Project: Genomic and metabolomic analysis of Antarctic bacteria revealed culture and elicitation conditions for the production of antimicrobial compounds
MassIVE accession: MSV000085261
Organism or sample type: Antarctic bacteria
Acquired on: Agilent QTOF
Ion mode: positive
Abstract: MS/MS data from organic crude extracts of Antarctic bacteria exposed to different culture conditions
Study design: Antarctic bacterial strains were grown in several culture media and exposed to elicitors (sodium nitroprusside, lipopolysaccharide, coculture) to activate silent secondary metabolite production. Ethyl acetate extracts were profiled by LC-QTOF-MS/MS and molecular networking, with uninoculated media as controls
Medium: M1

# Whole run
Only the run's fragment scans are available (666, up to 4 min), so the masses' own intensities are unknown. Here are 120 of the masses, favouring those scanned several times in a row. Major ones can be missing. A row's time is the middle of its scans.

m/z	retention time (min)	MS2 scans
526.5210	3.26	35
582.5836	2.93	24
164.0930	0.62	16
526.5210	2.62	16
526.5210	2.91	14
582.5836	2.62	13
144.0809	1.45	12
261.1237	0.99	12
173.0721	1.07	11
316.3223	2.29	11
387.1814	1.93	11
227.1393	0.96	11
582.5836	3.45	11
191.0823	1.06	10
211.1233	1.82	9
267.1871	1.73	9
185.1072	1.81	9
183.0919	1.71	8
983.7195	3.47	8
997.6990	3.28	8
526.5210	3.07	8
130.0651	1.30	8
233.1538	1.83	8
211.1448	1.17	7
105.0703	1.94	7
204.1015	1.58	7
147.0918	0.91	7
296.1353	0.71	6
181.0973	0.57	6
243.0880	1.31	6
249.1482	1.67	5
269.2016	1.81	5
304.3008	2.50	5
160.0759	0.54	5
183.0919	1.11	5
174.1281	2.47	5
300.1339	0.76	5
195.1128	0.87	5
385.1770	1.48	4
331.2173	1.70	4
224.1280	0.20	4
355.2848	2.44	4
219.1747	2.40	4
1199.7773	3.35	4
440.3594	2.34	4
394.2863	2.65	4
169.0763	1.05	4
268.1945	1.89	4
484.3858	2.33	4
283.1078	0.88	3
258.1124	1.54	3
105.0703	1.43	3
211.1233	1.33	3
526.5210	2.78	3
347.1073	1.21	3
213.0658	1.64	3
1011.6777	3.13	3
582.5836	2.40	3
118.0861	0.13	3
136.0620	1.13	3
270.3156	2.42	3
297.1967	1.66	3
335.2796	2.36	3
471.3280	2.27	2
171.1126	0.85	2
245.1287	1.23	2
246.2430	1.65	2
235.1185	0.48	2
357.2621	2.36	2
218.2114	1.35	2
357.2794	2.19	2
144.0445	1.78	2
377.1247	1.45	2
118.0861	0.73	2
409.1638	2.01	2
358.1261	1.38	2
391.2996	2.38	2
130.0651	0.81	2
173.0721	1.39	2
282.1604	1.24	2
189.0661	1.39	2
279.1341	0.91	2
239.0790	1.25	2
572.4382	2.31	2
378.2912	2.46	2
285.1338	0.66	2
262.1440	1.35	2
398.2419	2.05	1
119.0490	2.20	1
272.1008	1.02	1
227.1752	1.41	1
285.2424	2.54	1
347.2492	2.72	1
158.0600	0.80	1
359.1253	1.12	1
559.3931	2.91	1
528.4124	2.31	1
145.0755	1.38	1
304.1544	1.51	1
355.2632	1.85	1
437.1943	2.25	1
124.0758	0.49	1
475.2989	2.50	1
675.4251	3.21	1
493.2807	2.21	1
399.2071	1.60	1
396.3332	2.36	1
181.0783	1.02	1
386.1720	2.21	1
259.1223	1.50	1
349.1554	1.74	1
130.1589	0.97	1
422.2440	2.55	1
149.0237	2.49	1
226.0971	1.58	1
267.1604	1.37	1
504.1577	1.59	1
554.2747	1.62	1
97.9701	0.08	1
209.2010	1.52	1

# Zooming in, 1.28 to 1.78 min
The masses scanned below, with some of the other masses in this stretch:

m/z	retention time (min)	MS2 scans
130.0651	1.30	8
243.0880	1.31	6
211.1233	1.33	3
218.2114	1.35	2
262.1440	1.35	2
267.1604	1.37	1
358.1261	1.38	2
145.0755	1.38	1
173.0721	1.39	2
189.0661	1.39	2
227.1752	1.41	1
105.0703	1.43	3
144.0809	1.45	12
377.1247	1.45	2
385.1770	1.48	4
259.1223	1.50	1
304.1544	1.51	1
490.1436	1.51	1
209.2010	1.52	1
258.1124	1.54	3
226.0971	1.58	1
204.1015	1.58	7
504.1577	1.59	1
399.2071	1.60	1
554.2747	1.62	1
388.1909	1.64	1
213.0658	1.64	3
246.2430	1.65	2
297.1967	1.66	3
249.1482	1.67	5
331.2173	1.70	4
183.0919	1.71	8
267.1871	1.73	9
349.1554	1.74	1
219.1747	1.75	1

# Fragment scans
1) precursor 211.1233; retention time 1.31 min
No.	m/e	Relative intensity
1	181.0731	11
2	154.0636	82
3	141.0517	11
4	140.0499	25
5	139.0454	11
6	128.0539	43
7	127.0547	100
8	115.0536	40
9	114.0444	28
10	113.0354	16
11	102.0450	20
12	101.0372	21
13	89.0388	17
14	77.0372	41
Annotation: Likely formula C14H14N2 ([M+H]+, ion C14H15N2+).
Fragment ions:
154.0636 = C11H8N+ loss of C3H7N
140.0499 = C10H6N+ loss of C4H9N
127.0547 = C10H7+ loss of C4H8N2
115.0536 = C9H7+ loss of C5H8N2
101.0372 = C8H5+ loss of C6H10N2
89.0388 = C7H5+ loss of C7H10N2
77.0372 = C6H5+ loss of C8H10N2
Structure candidates for C14H14N2 [M+H]+, most likely first:
1-propyl-9H-pyrido[3,4-b]indole, CCCc1nccc2c1[nH]c1ccccc12, p=41%
other, p=59%

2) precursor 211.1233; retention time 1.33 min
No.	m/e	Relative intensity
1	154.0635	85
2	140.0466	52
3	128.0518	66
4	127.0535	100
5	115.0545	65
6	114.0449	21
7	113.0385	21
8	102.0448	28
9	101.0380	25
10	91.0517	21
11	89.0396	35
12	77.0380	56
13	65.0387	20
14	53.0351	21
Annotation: Likely formula C14H14N2 ([M+H]+, ion C14H15N2+).
Fragment ions:
154.0635 = C11H8N+ loss of C3H7N
127.0535 = C10H7+ loss of C4H8N2
115.0545 = C9H7+ loss of C5H8N2
113.0385 = C9H5+ loss of C5H10N2
101.0380 = C8H5+ loss of C6H10N2
89.0396 = C7H5+ loss of C7H10N2
77.0380 = C6H5+ loss of C8H10N2
65.0387 = C5H5+ loss of C9H10N2
Structure candidates for C14H14N2 [M+H]+, most likely first:
1-propyl-9H-pyrido[3,4-b]indole, CCCc1nccc2c1[nH]c1ccccc12, p=41%
other, p=59%

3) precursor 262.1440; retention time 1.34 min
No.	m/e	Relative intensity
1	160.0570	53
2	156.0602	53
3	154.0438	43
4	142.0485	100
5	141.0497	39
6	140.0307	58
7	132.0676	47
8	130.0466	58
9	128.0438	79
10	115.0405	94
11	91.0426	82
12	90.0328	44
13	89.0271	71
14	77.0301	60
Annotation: Tentative composition C15H20NO3+. This scan alone may not settle the call. Some main peaks are unassigned, so the spectrum may be mixed.

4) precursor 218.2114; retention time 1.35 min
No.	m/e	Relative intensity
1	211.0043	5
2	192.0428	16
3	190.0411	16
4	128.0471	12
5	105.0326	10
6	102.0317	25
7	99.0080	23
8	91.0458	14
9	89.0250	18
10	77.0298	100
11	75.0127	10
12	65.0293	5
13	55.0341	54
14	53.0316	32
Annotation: Tentative composition C12H28NO2+. This scan alone may not settle the call. Some main peaks are unassigned, so the spectrum may be mixed.

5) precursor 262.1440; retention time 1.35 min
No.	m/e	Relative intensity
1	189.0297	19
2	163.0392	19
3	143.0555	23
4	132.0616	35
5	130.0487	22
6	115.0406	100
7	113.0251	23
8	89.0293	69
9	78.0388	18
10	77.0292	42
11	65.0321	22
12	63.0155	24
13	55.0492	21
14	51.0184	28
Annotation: Tentative composition C15H20NO3+. This scan alone may not settle the call. Some main peaks are unassigned, so the spectrum may be mixed.

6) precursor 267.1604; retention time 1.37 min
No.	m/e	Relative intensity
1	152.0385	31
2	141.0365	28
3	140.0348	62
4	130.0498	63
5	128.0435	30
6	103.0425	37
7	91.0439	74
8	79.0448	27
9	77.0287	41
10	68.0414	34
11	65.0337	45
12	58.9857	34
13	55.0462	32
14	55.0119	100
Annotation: Tentative composition C15H23O4+. This scan alone may not settle the call. Some main peaks are unassigned, so the spectrum may be mixed.

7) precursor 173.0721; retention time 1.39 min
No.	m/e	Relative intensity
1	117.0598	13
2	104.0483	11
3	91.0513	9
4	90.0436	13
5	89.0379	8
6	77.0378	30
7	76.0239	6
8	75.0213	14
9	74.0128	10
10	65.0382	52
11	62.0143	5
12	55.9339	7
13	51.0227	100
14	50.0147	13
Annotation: Likely formula C10H8N2O ([M+H]+, ion C10H9N2O+).
Fragment ions:
104.0483 = C7H6N+ loss of C3H3NO
89.0379 = C7H5+ loss of C3H4N2O
77.0378 = C6H5+ loss of C4H4N2O
65.0382 = C5H5+ loss of C5H4N2O
51.0227 = C4H3+ loss of C6H6N2O

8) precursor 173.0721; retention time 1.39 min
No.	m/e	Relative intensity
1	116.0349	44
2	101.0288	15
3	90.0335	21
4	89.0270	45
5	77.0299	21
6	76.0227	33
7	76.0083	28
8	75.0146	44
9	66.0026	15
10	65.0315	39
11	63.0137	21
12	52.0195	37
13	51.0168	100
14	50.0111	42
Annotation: Tentative composition C10H9N2O+. This scan alone may not settle the call. Some main peaks are unassigned, so the spectrum may be mixed.

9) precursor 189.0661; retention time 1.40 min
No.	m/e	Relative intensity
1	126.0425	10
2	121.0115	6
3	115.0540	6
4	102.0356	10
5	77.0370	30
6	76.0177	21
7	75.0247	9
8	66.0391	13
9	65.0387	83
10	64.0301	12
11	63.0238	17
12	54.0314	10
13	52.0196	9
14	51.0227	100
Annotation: Likely formula C10H8N2O2 ([M+H]+, ion C10H9N2O2+).
Fragment ions:
115.0540 = C9H7+ loss of CH2N2O2
77.0370 = C6H5+ loss of C4H4N2O2
65.0387 = C5H5+ loss of C5H4N2O2
63.0238 = C5H3+ loss of C5H6N2O2
52.0196 = C3H2N+ loss of C7H7NO2
51.0227 = C4H3+ loss of C6H6N2O2
Structure candidates for C10H8N2O2 [M+H]+, most likely first:
6-hydroxy-2-phenylpyridazin-3-one, O=c1ccc(O)nn1-c1ccccc1, p=18%
2-Acetyl-4(3H)-quinazolinone, CC(=O)c1nc2ccccc2c(=O)[nH]1, p=6%
other, p=76%

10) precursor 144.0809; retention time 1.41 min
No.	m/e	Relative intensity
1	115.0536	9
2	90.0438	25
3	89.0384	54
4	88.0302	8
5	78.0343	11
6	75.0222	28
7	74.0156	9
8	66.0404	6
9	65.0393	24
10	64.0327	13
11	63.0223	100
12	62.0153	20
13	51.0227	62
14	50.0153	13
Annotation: Ion formula C10H10N+; adduct and structure open. Class: Quinolines and derivatives.
Fragment ions:
115.0536 = C9H7+ loss of CH3N
89.0384 = C7H5+ loss of C3H5N
78.0343 = C5H4N+ loss of C5H6
65.0393 = C5H5+ loss of C5H5N
63.0223 = C5H3+ loss of C5H7N
51.0227 = C4H3+ loss of C6H7N

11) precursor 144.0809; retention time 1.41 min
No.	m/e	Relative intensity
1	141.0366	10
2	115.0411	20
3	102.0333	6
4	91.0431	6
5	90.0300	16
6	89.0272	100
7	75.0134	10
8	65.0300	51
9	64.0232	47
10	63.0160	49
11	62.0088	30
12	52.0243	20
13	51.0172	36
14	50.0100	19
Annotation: Ion formula C10H10N+; adduct and structure open. This scan alone may not settle the call. Some main peaks are unassigned, so the spectrum may be mixed.

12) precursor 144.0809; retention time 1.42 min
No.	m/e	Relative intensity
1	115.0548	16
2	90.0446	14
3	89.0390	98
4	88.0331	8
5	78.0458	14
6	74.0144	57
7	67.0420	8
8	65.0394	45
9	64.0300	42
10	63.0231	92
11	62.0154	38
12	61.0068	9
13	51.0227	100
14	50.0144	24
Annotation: Ion formula C10H10N+; adduct and structure open. Class: Quinolines and derivatives.
Fragment ions:
115.0548 = C9H7+ loss of CH3N
89.0390 = C7H5+ loss of C3H5N
65.0394 = C5H5+ loss of C5H5N
63.0231 = C5H3+ loss of C5H7N
51.0227 = C4H3+ loss of C6H7N

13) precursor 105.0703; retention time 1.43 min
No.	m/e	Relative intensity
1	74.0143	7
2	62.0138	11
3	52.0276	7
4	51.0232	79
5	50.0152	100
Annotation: Ion formula C8H9+; adduct and structure open.
Fragment ions:
51.0232 = C4H3+ loss of C4H6

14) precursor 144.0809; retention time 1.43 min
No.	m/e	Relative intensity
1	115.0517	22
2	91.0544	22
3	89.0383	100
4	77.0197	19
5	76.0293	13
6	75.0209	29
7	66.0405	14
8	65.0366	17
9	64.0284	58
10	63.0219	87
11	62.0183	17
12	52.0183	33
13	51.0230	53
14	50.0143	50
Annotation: Ion formula C10H10N+; adduct and structure open. Class: Quinolines and derivatives.
Fragment ions:
91.0544 = C7H7+ loss of C3H3N
89.0383 = C7H5+ loss of C3H5N
63.0219 = C5H3+ loss of C5H7N
52.0183 = C3H2N+ loss of C7H8
51.0230 = C4H3+ loss of C6H7N

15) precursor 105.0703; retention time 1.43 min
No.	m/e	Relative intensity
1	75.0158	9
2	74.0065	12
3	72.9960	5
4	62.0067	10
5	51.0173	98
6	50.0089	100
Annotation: Ion formula C8H9+; adduct and structure open. Some main peaks are unassigned, so the spectrum may be mixed.

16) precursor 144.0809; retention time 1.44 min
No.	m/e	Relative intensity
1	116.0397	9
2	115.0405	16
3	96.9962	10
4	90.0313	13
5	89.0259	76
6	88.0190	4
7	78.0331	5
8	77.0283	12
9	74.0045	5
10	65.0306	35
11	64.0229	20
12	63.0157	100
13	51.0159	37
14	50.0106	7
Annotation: Ion formula C10H10N+; adduct and structure open. This scan alone may not settle the call. Some main peaks are unassigned, so the spectrum may be mixed.

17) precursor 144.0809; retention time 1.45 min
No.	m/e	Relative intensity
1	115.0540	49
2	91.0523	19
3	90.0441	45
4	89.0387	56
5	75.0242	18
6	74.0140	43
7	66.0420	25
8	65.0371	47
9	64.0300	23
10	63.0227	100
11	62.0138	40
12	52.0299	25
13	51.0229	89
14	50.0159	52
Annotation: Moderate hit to 2-Methylquinoline, c12ccccc1ccc(C)n2; C10H9N as [M+H]+. The formula is firmer than the structure. Compound class: Organoheterocyclic compounds > Quinolines and derivatives.
Fragment ions:
115.0540 = C9H7+ loss of CH3N
89.0387 = C7H5+ loss of C3H5N
65.0371 = C5H5+ loss of C5H5N
63.0227 = C5H3+ loss of C5H7N
51.0229 = C4H3+ loss of C6H7N

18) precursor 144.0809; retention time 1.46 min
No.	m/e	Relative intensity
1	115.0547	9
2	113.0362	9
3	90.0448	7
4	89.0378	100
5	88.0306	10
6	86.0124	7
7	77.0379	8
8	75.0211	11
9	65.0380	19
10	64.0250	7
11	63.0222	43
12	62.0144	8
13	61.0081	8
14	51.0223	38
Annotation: Ion formula C10H10N+; adduct and structure open. Class: Quinolines and derivatives.
Fragment ions:
115.0547 = C9H7+ loss of CH3N
89.0378 = C7H5+ loss of C3H5N
77.0379 = C6H5+ loss of C4H5N
65.0380 = C5H5+ loss of C5H5N
63.0222 = C5H3+ loss of C5H7N
51.0223 = C4H3+ loss of C6H7N

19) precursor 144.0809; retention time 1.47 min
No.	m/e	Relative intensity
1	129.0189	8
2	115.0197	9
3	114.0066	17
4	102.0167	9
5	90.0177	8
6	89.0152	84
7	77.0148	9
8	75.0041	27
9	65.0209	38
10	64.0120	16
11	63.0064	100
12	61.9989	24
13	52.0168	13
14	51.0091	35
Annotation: Ion formula C10H10N+; adduct and structure open. This scan alone may not settle the call. Some main peaks are unassigned, so the spectrum may be mixed.

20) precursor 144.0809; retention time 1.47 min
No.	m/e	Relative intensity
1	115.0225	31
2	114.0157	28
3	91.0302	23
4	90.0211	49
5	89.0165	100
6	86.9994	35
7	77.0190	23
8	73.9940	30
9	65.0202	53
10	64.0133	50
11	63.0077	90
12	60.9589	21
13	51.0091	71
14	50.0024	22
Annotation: Ion formula C10H10N+; adduct and structure open. This scan alone may not settle the call. Some main peaks are unassigned, so the spectrum may be mixed.

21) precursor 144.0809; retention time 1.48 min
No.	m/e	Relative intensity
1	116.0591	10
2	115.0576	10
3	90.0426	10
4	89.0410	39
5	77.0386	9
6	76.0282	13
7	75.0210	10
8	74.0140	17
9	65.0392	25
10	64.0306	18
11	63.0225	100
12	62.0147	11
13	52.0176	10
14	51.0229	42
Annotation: Ion formula C10H10N+; adduct and structure open. Class: Quinolines and derivatives.
Fragment ions:
77.0386 = C6H5+ loss of C4H5N
65.0392 = C5H5+ loss of C5H5N
63.0225 = C5H3+ loss of C5H7N
52.0176 = C3H2N+ loss of C7H8
51.0229 = C4H3+ loss of C6H7N

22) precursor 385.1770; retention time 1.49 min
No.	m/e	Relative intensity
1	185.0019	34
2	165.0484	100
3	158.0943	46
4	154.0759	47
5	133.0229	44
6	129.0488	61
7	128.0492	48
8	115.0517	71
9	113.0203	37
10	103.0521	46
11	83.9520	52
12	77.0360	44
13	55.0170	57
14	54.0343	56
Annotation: Small ions: 128.0492 C9H6N+, 55.0170 C3H3O+, 54.0343 C3H4N+.

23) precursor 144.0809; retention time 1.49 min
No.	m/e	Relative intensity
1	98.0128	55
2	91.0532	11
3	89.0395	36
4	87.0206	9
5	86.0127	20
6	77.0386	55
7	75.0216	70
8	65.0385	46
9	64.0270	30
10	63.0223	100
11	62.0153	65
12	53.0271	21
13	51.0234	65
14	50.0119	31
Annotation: Ion formula C10H10N+; adduct and structure open.
Fragment ions:
91.0532 = C7H7+ loss of C3H3N
89.0395 = C7H5+ loss of C3H5N
77.0386 = C6H5+ loss of C4H5N
65.0385 = C5H5+ loss of C5H5N
63.0223 = C5H3+ loss of C5H7N
51.0234 = C4H3+ loss of C6H7N

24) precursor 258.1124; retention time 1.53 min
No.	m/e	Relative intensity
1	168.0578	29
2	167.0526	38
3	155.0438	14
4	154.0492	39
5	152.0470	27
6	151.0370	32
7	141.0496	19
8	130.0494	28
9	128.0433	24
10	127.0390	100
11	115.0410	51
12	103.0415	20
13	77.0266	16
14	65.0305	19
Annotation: Likely formula C15H15NO3 ([M+H]+, ion C15H16NO3+). This scan alone may not settle the call.
Fragment ions:
154.0492 = C7H8NO3+ loss of C8H8
151.0370 = C8H7O3+ loss of C7H9N
130.0494 = C5H8NO3+ loss of C10H8
127.0390 = C6H7O3+ loss of C9H9N

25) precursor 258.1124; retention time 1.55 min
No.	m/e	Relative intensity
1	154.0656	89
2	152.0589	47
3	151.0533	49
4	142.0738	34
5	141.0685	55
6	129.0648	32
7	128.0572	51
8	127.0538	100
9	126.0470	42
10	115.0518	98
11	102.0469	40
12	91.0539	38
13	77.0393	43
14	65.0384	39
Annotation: Likely formula C15H15NO3 ([M+H]+, ion C15H16NO3+).
Fragment ions:
154.0656 = C11H8N+ loss of C4H8O3
151.0533 = C12H7+ loss of C3H9NO3
141.0685 = C11H9+ loss of C4H7NO3
127.0538 = C10H7+ loss of C5H9NO3
91.0539 = C7H7+ loss of C8H9NO3
77.0393 = C6H5+ loss of C9H11NO3
65.0384 = C5H5+ loss of C10H11NO3

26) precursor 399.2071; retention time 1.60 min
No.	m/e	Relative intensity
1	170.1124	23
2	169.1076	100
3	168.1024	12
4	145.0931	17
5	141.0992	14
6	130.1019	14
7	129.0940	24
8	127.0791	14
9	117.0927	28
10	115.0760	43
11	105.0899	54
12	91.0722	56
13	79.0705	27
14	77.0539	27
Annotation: Small ions: 105.0899 C5H13O2+.

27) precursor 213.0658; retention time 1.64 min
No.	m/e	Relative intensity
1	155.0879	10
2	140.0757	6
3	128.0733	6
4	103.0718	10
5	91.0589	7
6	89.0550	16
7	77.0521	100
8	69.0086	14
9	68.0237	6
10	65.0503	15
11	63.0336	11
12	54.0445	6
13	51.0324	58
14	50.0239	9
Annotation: Small ions: 69.0086 C2HN2O+.

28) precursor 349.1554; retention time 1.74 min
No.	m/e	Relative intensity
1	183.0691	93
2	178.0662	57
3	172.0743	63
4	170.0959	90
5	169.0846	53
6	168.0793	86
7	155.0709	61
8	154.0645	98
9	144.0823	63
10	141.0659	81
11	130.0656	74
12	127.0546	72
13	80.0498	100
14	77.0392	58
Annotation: Ranked ion formulas (unconfirmed): C18H25N2O3S+, score 0.20. Small ions: 127.0546 C10H7+, 80.0498 C5H6N+, 77.0392 C6H5+.

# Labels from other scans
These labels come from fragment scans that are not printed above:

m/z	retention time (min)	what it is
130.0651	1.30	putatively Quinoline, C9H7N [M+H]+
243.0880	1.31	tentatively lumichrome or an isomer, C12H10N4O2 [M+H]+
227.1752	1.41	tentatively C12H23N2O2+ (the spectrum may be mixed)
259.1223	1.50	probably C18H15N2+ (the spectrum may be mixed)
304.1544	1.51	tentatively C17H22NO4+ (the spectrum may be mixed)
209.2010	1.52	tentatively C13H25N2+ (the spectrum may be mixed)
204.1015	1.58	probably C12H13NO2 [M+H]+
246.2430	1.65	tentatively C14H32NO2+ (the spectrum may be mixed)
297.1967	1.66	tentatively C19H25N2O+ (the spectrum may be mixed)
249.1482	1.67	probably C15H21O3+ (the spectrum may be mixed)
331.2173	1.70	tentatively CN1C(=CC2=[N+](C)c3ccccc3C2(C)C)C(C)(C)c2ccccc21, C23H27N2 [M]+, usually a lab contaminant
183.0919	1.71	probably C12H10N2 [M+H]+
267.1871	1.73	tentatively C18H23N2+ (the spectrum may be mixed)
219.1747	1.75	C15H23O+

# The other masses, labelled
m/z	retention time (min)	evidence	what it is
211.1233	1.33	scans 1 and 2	probably C14H14N2 [M+H]+
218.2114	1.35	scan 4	tentatively C12H28NO2+ (the spectrum may be mixed)
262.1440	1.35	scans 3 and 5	tentatively C15H20NO3+ (the spectrum may be mixed)
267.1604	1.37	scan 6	tentatively C15H23O4+ (the spectrum may be mixed)
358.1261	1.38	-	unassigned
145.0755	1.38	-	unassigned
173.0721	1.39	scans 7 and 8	probably C10H8N2O [M+H]+
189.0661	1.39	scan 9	probably C10H8N2O2 [M+H]+
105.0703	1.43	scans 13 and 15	C8H9+
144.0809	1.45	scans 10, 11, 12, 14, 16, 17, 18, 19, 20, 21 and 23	tentatively 2-Methylquinoline or an isomer, C10H9N [M+H]+
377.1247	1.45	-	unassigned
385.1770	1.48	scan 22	unassigned
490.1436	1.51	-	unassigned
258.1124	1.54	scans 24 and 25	probably C15H15NO3 [M+H]+
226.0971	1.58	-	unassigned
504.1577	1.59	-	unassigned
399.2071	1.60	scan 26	unassigned
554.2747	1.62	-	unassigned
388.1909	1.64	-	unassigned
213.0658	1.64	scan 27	unassigned
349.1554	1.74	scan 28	unassigned